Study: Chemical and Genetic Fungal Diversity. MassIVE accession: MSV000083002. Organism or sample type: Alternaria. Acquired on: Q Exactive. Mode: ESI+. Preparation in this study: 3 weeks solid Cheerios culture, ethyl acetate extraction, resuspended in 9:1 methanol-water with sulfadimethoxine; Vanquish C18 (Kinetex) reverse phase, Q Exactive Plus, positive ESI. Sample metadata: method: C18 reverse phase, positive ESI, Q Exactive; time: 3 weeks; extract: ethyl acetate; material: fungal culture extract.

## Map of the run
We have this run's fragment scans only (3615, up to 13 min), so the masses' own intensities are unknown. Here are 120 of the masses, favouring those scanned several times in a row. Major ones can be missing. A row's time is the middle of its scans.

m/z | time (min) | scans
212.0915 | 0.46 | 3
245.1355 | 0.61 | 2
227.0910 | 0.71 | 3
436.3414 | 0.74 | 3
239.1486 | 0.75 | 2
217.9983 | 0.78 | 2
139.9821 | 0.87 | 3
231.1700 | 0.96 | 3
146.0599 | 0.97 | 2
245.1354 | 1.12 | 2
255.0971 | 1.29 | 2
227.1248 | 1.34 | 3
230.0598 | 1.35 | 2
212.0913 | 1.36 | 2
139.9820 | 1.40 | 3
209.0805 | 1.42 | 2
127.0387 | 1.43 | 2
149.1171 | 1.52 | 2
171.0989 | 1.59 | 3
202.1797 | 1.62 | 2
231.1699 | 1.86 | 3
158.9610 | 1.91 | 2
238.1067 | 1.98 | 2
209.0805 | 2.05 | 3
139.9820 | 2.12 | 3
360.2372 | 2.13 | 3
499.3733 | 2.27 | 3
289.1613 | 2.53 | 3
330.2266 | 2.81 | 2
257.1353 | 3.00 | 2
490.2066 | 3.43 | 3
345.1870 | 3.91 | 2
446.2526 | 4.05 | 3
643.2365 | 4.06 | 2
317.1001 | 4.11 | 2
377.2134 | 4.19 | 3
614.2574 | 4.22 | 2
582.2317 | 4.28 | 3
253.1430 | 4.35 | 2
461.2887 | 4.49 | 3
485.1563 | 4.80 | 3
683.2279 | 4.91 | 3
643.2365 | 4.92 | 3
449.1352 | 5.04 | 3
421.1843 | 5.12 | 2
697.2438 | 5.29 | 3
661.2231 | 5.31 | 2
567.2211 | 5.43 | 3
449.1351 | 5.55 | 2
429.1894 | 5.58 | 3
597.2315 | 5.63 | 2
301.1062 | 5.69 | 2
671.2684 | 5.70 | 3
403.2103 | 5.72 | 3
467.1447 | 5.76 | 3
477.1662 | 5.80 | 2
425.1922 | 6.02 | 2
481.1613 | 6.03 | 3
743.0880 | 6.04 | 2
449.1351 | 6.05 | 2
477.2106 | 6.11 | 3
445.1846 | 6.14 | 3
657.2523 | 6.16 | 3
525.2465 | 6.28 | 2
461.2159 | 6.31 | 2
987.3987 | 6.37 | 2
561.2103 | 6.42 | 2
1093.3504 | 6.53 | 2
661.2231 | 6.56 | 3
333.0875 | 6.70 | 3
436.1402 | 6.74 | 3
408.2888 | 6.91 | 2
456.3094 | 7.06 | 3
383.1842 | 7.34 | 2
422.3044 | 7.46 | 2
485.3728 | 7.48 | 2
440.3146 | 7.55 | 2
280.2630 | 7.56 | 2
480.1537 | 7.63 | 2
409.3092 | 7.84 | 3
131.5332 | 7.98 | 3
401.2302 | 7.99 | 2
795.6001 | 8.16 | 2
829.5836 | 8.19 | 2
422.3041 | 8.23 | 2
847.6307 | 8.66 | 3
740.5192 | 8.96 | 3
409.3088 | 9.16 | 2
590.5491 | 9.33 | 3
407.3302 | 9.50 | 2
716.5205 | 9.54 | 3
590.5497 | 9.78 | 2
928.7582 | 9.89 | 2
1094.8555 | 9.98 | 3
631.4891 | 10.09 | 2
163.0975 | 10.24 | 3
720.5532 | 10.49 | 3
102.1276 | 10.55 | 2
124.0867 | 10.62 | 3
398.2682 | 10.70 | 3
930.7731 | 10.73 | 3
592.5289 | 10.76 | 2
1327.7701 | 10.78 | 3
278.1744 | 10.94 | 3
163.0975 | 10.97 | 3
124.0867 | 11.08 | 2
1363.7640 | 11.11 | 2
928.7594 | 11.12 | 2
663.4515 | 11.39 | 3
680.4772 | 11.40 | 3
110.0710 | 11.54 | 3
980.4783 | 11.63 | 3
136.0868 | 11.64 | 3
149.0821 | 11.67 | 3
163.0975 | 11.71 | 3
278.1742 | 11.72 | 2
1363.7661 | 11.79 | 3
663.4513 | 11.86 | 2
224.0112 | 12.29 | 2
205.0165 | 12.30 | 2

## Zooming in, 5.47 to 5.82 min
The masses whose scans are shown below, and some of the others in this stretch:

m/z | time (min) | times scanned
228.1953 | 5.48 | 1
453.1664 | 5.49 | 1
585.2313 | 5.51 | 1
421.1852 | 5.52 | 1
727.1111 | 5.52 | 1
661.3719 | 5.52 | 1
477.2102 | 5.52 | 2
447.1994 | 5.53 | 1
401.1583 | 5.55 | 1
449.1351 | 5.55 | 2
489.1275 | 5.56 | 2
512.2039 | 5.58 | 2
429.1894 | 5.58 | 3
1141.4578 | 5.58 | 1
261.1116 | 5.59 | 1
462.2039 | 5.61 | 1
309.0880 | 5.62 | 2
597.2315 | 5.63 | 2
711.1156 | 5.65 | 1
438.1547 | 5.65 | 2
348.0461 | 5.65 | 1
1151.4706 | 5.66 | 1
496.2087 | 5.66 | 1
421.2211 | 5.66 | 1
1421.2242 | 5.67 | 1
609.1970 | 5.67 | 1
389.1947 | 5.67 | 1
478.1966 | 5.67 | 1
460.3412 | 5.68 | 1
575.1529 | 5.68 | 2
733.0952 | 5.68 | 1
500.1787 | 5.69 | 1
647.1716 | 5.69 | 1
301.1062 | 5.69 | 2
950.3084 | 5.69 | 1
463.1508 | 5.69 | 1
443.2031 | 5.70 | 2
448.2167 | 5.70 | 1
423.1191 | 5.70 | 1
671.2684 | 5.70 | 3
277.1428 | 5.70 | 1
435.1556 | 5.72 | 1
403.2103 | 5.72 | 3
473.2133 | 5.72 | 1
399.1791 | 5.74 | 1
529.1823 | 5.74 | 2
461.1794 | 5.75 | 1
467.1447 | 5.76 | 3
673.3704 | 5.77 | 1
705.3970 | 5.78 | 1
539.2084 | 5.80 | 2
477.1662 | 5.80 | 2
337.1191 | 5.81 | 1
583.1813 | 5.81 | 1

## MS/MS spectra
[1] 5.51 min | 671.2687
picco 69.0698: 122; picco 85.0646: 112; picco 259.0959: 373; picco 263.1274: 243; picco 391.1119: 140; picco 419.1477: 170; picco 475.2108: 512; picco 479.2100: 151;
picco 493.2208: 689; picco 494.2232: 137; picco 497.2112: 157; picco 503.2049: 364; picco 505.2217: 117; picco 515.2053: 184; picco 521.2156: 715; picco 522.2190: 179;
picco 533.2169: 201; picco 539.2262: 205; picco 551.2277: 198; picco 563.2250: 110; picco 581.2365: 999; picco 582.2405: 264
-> Ion C35H43O13+, likely [M+H]+ of C35H42O13; structure open. Estimated probability 0.83.
Peak formulas, by exact mass: 69.0698 C5H9+; 85.0646 C5H9O+; 259.0959 C15H15O4+; 263.1274 C15H19O4+; 419.1477 C25H23O6+; 475.2108 C29H31O6+; 479.2100 C21H35O12+; 493.2208 C29H33O7+; 503.2049 C30H31O7+; 505.2217 C30H33O7+; 521.2156 C30H33O8+; 533.2169 C31H33O8+; 539.2262 C30H35O9+; 551.2277 C31H35O9+; 563.2250 C32H35O9+; 581.2365 C32H37O10+

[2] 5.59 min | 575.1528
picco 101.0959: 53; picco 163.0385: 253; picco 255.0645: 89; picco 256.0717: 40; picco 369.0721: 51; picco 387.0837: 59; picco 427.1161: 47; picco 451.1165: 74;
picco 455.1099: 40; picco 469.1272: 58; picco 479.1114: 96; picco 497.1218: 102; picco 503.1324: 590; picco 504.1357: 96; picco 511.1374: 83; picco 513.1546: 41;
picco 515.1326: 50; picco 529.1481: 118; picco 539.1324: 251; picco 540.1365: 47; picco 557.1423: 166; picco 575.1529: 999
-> Ion C31H27O11+, likely [M+H]+ of C31H26O11; structure open. Estimated probability 0.96.
Peak formulas, by exact mass: 101.0959 C6H13O+; 163.0385 C9H7O3+; 255.0645 C15H11O4+; 427.1161 C26H19O6+; 451.1165 C28H19O6+; 455.1099 C27H19O7+; 469.1272 C28H21O7+; 479.1114 C29H19O7+; 497.1218 C29H21O8+; 503.1324 C28H23O9+; 511.1374 C30H23O8+; 513.1546 C30H25O8+; 515.1326 C29H23O9+; 529.1481 C30H25O9+; 539.1324 C31H23O9+; 557.1423 C31H25O10+; 575.1529 C31H27O11+ precursor

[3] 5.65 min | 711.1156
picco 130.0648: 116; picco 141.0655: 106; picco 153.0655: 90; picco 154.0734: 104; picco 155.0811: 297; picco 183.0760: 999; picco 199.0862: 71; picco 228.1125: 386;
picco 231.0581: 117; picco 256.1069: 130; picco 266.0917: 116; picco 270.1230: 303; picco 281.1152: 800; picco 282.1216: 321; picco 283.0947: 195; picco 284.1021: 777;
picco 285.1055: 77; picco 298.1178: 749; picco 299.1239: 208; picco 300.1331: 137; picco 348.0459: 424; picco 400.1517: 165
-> Composition C21H29N8O16P2+; not identified further. Estimated probability 1.00.
Peak formulas, by exact mass: 141.0655 C6H9N2O2+

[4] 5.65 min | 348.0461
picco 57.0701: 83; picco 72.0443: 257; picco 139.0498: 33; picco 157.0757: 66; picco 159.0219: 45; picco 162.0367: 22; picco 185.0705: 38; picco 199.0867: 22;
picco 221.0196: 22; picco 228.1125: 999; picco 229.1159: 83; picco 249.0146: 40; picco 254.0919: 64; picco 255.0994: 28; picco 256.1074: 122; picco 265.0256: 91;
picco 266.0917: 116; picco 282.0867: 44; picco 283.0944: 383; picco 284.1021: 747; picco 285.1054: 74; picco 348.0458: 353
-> Ion formula probably C15H14N3O3S2+. Estimated probability 0.51.
Peak formulas, by exact mass: 72.0443 C3H6NO+; 157.0757 C10H9N2+; 228.1125 C13H14N3O+; 249.0146 C11H9N2OS2+; 254.0919 C14H12N3O2+; 256.1074 C14H14N3O2+; 266.0917 C15H12N3O2+; 282.0867 C15H12N3O3+; 283.0944 C15H13N3O3+•; 284.1021 C15H14N3O3+; 348.0458 C15H14N3O3S2+ precursor

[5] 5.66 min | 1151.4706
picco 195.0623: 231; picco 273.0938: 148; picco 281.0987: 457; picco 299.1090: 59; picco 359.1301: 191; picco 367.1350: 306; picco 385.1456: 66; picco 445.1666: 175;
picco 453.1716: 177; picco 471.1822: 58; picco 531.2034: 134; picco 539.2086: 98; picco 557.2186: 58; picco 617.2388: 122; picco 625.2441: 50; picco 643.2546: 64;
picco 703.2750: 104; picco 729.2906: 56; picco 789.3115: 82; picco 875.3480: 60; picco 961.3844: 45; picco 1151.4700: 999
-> Ion formula probably C50H80NaO28+. Estimated probability 0.58. Class: Prenol lipids.
Peak formulas, by exact mass: 195.0623 C8H12NaO4+; 273.0938 C10H18NaO7+; 281.0987 C12H18NaO6+; 299.1090 C12H20NaO7+; 359.1301 C14H24NaO9+; 367.1350 C16H24NaO8+; 385.1456 C16H26NaO9+; 445.1666 C18H30NaO11+; 453.1716 C20H30NaO10+; 471.1822 C20H32NaO11+; 643.2546 C28H44NaO15+; 703.2750 C30H48NaO17+; 729.2906 C32H50NaO17+; 789.3115 C34H54NaO19+; 875.3480 C38H60NaO21+; 961.3844 C42H66NaO23+; 1151.4700 C50H80NaO28+ precursor

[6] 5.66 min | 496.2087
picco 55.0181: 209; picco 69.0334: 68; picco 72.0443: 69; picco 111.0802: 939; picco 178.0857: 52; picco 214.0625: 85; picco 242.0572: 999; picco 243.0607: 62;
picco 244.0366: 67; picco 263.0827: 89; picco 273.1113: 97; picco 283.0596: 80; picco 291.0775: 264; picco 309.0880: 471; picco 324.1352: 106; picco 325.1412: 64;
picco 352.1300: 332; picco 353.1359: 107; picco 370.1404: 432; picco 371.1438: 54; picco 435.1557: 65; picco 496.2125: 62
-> Small ions: 111.0802 C7H11O+, 72.0443 C3H6NO+, 69.0334 C4H5O+, 55.0181 C3H3O+.

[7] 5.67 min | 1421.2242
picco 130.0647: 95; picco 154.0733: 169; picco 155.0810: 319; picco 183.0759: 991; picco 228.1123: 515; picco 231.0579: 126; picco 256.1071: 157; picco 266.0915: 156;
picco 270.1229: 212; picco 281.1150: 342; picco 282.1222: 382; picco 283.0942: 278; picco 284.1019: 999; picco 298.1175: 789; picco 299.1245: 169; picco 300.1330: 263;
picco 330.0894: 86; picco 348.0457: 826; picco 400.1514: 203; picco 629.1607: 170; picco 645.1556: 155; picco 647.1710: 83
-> Small ions: 130.0647 C9H8N+.

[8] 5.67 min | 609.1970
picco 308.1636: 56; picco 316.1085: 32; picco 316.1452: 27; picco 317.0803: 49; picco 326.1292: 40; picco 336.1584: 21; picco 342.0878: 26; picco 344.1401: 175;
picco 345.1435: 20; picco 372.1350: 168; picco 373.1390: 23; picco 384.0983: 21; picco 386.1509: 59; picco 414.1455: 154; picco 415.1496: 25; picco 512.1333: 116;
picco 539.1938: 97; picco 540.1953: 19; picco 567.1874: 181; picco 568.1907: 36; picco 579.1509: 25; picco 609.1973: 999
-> Precursor loses C2H2O to 567.1874.

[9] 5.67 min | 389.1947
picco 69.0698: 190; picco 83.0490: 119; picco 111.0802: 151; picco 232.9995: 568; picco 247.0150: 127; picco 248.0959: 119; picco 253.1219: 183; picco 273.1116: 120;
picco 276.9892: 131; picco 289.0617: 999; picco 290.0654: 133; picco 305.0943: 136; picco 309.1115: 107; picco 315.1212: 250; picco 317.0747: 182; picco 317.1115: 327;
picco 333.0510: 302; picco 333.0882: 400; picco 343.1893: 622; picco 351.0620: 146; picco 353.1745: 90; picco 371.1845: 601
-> Ion C22H29O6+, likely [M+H]+ of C22H28O6; structure open.

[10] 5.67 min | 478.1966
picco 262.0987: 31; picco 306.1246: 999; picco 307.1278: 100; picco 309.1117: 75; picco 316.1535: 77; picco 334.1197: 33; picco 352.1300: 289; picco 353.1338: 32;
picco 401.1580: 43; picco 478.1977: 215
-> Candidate ion formulas, none certain: C21H33N3NaO6S+, score 0.18.

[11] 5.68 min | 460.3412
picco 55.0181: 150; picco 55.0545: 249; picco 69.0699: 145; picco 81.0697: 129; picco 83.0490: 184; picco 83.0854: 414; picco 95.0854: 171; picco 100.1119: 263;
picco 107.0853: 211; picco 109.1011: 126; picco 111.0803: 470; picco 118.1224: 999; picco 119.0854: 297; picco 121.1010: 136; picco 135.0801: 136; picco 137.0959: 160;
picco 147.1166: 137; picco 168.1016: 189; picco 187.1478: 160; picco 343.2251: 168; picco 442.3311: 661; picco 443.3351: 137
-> Composition C28H46NO4+; not identified further. Estimated probability 0.95.
Peak formulas, by exact mass: 55.0181 C3H3O+; 55.0545 C4H7+; 69.0699 C5H9+; 81.0697 C6H9+; 83.0490 C5H7O+; 83.0854 C6H11+; 95.0854 C7H11+; 100.1119 C6H14N+; 107.0853 C8H11+; 109.1011 C8H13+; 111.0803 C7H11O+; 118.1224 C6H16NO+; 119.0854 C9H11+; 121.1010 C9H13+; 135.0801 C9H11O+; 137.0959 C9H13O+; 147.1166 C11H15+; 168.1016 C9H14NO2+; 187.1478 C14H19+; 343.2251 C22H31O3+; 442.3311 C28H44NO3+

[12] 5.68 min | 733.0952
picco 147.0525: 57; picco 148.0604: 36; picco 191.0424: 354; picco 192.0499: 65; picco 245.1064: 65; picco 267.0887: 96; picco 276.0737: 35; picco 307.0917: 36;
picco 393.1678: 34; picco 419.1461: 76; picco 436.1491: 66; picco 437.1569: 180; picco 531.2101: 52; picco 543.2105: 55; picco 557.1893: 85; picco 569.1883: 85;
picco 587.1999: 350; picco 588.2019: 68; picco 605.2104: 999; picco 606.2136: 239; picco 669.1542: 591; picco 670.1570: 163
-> Composition C21H28N8NaO16P2+; not identified further. Another ion of the same compound would help confirm this. Some main peaks are unassigned, so the spectrum may be mixed.

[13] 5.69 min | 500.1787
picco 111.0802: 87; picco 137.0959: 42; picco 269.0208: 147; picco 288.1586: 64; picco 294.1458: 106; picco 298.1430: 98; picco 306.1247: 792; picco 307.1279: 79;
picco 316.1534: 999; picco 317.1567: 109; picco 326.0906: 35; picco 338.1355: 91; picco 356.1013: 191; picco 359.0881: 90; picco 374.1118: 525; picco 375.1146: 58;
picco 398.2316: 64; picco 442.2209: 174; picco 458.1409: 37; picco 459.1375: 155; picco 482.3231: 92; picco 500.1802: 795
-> Small ions: 111.0802 C7H11O+. Candidate ion formulas, none certain: C21H31N3O9P+, score 0.12.

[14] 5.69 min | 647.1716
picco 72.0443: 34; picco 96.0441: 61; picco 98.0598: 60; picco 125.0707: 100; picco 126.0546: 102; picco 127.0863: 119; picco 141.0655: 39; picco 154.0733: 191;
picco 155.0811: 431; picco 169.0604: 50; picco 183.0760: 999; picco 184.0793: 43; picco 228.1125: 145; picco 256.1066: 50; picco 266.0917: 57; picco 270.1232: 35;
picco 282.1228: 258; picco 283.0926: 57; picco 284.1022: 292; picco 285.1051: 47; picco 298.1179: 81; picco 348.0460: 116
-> Small ions: 169.0604 C7H9N2O3+, 155.0811 C7H11N2O2+, 127.0863 C6H11N2O+, 126.0546 C6H8NO2+, 125.0707 C6H9N2O+, 98.0598 C5H8NO+, 96.0441 C5H6NO+.

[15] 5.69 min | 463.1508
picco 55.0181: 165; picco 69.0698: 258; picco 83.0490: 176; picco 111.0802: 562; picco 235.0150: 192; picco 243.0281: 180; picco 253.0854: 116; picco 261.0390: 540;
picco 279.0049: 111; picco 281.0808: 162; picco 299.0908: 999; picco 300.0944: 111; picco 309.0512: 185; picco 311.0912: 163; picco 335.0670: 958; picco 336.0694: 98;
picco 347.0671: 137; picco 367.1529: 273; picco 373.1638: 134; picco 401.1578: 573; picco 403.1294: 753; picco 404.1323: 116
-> Ion formula probably C25H28KO6+. Another ion of the same compound would help confirm this. Estimated probability 0.61.
Peak formulas, by exact mass: 55.0181 C3H3O+; 69.0698 C5H9+; 83.0490 C5H7O+; 111.0802 C7H11O+; 235.0150 C13H8KO2+; 243.0281 C13H7O5+; 253.0854 C16H13O3+; 261.0390 C13H9O6+; 279.0049 C14H8KO4+; 281.0808 C17H13O4+; 299.0908 C17H15O5+; 309.0512 C16H14KO4+; 311.0912 C18H15O5+; 335.0670 C18H16KO4+; 347.0671 C19H16KO4+; 367.1529 C22H23O5+; 373.1638 C21H25O6+; 403.1294 C23H24KO4+

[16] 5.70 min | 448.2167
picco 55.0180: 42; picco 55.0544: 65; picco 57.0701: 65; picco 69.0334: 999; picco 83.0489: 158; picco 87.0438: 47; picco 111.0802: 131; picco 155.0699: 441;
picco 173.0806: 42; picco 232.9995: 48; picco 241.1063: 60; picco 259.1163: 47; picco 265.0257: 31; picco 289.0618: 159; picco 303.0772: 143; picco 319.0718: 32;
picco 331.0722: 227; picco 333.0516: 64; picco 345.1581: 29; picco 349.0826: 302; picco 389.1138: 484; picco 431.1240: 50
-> Ion formula probably C20H34NO10+. Estimated probability 0.81.
Peak formulas, by exact mass: 55.0180 C3H3O+; 55.0544 C4H7+; 57.0701 C4H9+; 69.0334 C4H5O+; 83.0489 C5H7O+; 87.0438 C4H7O2+; 111.0802 C7H11O+; 155.0699 C8H11O3+; 173.0806 C8H13O4+; 241.1063 C12H17O5+; 259.1163 C12H19O6+

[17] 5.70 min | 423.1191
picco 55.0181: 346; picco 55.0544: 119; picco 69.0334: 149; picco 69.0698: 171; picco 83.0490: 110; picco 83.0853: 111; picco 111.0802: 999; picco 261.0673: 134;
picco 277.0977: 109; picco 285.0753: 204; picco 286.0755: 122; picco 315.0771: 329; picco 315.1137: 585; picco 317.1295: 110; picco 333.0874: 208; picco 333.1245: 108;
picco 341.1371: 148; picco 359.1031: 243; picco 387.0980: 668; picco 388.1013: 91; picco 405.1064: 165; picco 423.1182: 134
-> Precursor loses 2 H2O to 387.0980, CH2O2 + H2O to 359.1031, C6H10O5 to 261.0673. Candidate ion formulas, none certain: C20H24O8P+, score 0.66; C21H24ClO7+, score 0.21. The first would be C20H23O8P as [M+H]+. Assuming C20H24O8P+: peaks explained: 387.0980 C20H20O6P+, 359.1031 C19H20O5P+, 341.1371 C20H21O5+, 333.1245 C18H22O4P+, 333.0874 C17H18O5P+, 317.1295 C18H22O3P+, 315.1137 C18H20O3P+, 315.0771 C17H16O4P+, 285.0753 C16H13O5+, 277.0977 C15H18O3P+, 261.0673 C14H14O3P+, 111.0802 C7H11O+, 83.0853 C6H11+, 83.0490 C5H7O+, 69.0698 C5H9+, 69.0334 C4H5O+, 55.0544 C4H7+, 55.0181 C3H3O+.

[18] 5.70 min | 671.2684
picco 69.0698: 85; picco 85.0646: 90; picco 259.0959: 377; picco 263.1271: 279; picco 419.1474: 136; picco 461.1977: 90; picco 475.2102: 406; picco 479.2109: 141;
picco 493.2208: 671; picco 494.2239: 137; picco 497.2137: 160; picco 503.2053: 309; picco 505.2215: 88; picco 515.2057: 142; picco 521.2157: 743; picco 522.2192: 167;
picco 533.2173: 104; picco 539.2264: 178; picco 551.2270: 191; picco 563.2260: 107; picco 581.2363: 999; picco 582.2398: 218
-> Ion C35H43O13+, likely [M+H]+ of C35H42O13; structure open. Estimated probability 0.83.
Peak formulas, by exact mass: 69.0698 C5H9+; 85.0646 C5H9O+; 259.0959 C15H15O4+; 263.1271 C15H19O4+; 419.1474 C25H23O6+; 475.2102 C29H31O6+; 479.2109 C21H35O12+; 493.2208 C29H33O7+; 497.2137 C28H33O8+; 503.2053 C30H31O7+; 505.2215 C30H33O7+; 521.2157 C30H33O8+; 533.2173 C31H33O8+; 539.2264 C30H35O9+; 551.2270 C31H35O9+; 563.2260 C32H35O9+; 581.2363 C32H37O10+

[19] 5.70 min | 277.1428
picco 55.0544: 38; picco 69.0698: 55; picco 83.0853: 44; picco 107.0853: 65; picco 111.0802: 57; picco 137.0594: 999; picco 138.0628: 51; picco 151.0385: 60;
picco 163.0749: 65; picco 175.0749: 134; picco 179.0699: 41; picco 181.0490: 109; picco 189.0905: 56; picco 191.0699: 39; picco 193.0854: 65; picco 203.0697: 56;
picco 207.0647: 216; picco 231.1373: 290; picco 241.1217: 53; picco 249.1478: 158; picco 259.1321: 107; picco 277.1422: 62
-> Composition C16H21O4+; not identified further. Estimated probability 1.00.
Peak formulas, by exact mass: 69.0698 C5H9+; 83.0853 C6H11+; 107.0853 C8H11+; 111.0802 C7H11O+; 137.0594 C8H9O2+; 151.0385 C8H7O3+; 163.0749 C10H11O2+; 175.0749 C11H11O2+; 179.0699 C10H11O3+; 181.0490 C9H9O4+; 189.0905 C12H13O2+; 193.0854 C11H13O3+; 203.0697 C12H11O3+; 207.0647 C11H11O4+; 231.1373 C15H19O2+; 241.1217 C16H17O2+; 249.1478 C15H21O3+; 259.1321 C16H19O3+; 277.1422 C16H21O4+ precursor

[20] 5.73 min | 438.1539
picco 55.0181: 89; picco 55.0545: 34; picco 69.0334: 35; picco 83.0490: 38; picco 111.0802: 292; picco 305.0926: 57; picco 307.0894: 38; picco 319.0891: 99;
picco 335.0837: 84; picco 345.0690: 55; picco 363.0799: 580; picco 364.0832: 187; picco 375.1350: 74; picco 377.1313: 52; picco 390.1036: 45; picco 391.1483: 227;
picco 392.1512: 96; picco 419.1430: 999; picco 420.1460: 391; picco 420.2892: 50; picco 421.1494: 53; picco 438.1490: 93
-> Small ions: 111.0802 C7H11O+, 55.0181 C3H3O+.

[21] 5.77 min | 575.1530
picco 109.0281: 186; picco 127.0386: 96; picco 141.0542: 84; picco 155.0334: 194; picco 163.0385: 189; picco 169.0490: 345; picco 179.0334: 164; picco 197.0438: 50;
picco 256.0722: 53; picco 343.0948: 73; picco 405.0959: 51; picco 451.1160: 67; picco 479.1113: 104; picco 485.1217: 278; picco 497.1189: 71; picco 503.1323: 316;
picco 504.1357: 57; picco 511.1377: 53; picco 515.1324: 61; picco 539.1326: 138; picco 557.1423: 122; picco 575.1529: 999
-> Ion C31H27O11+, likely [M+H]+ of C31H26O11; structure open. Estimated probability 0.94.
Ranked candidates for C31H26O11 [M+H]+: COC(=O)C12Oc3cc4c(c(O)c3C(O)=C1C(=O)CCC2O)C1C=CC2(C4)C(C(=O)c3c(O)cc(C)cc3C2O)C1=O, p=8%; Xanthoquinodin B5, COC(=O)C12Oc3c(c(O)cc4c3C3C=CC5(C4)C(=C(O)c4c(O)cc(C)cc4C5O)C3=O)C(O)=C1C(=O)CCC2O, p=7%; something else, p=85%
Peak formulas, by exact mass: 109.0281 C6H5O2+; 127.0386 C6H7O3+; 141.0542 C7H9O3+; 155.0334 C7H7O4+; 163.0385 C9H7O3+; 169.0490 C8H9O4+; 179.0334 C9H7O4+; 197.0438 C9H9O5+; 256.0722 C15H12O4+•; 343.0948 C22H15O4+; 405.0959 C23H17O7+; 451.1160 C28H19O6+; 479.1113 C29H19O7+; 485.1217 C28H21O8+; 503.1323 C28H23O9+; 511.1377 C30H23O8+; 515.1324 C29H23O9+; 539.1326 C31H23O9+; 557.1423 C31H25O10+; 575.1529 C31H27O11+ precursor

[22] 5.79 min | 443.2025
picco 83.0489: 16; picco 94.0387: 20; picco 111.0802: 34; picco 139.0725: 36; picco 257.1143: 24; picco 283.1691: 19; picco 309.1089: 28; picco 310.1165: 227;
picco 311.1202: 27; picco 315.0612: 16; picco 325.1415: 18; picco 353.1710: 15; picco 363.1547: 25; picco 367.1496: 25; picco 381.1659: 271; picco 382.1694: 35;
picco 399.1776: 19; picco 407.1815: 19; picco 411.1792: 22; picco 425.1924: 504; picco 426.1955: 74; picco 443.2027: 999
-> Ion C23H32NaO7+, likely [M+Na]+ of C23H32O7; structure open. Estimated probability 0.96.
Peak formulas, by exact mass: 111.0802 C7H11O+; 139.0725 C6H12NaO2+; 257.1143 C14H18NaO3+; 309.1089 C17H18NaO4+; 310.1165 C17H19NaO4+•; 367.1496 C20H24NaO5+; 381.1659 C21H26NaO5+; 425.1924 C23H30NaO6+; 443.2027 C23H32NaO7+ precursor

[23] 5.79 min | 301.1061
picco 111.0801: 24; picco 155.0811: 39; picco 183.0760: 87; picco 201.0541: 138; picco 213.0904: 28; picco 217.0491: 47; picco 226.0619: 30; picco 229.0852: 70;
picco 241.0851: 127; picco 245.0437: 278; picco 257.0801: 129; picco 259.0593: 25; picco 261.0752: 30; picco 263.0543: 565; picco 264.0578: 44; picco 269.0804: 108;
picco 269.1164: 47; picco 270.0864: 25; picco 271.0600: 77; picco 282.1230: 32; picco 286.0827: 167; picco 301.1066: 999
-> Ion C17H17O5+, likely [M+H]+ of C17H16O5; structure open. Estimated probability 0.79.
Peak formulas, by exact mass: 111.0801 C7H11O+; 201.0541 C12H9O3+; 213.0904 C14H13O2+; 217.0491 C12H9O4+; 229.0852 C14H13O3+; 241.0851 C15H13O3+; 245.0437 C13H9O5+; 257.0801 C15H13O4+; 259.0593 C14H11O5+; 261.0752 C14H13O5+; 269.0804 C16H13O4+; 271.0600 C15H11O5+; 286.0827 C16H14O5+•; 301.1066 C17H17O5+ precursor

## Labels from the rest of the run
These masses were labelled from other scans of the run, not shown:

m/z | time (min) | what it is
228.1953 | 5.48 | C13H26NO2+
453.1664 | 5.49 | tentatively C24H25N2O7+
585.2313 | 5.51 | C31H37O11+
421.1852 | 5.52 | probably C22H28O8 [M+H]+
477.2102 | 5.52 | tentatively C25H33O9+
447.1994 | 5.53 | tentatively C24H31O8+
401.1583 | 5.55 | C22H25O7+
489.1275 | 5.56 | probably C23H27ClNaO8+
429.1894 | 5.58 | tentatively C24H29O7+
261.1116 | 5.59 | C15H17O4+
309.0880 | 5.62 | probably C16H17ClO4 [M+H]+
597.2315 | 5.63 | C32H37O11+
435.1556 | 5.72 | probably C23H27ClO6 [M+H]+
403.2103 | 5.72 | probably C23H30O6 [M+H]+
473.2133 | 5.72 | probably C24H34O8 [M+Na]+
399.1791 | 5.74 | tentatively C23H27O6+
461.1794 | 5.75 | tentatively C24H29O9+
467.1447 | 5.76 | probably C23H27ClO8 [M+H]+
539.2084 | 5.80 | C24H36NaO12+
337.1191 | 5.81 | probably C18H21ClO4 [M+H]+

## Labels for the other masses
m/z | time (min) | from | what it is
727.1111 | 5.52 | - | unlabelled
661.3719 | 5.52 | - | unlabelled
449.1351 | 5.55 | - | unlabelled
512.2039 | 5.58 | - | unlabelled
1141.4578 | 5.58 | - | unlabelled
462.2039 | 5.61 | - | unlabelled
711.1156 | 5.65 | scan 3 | C21H29N8O16P2+
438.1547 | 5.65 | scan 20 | unlabelled
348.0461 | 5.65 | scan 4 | tentatively C15H14N3O3S2+
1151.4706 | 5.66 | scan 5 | tentatively C50H80NaO28+
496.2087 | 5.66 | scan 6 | unlabelled
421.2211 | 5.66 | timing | probably [M+H]+ of the molecule that gives 443.2031 (C23H32O7)
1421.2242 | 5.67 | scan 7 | unlabelled
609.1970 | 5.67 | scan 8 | unlabelled
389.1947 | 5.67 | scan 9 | probably C22H28O6 [M+H]+
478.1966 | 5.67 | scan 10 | unlabelled
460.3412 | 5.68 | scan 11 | C28H46NO4+
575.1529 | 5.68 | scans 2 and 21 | probably C31H26O11 [M+H]+
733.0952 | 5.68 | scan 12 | probably C21H28N8NaO16P2+ (the spectrum may be mixed)
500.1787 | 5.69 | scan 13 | unlabelled
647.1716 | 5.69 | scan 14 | unlabelled
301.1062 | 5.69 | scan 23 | probably C17H16O5 [M+H]+
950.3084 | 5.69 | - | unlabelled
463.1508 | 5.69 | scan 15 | tentatively C25H28KO6+
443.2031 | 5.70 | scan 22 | probably C23H32O7 [M+Na]+
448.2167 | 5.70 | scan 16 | tentatively C20H34NO10+
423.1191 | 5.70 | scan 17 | unlabelled
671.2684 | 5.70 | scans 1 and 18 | probably C35H42O13 [M+H]+
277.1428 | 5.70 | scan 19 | C16H21O4+
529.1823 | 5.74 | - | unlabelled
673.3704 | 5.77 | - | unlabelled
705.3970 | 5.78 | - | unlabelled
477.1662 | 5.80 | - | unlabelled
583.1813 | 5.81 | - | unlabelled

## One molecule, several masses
- At 5.70 min, 2 masses probably come from one molecule, C23H32O7: 443.2031 [M+Na]+ and 421.2211 [M+H]+.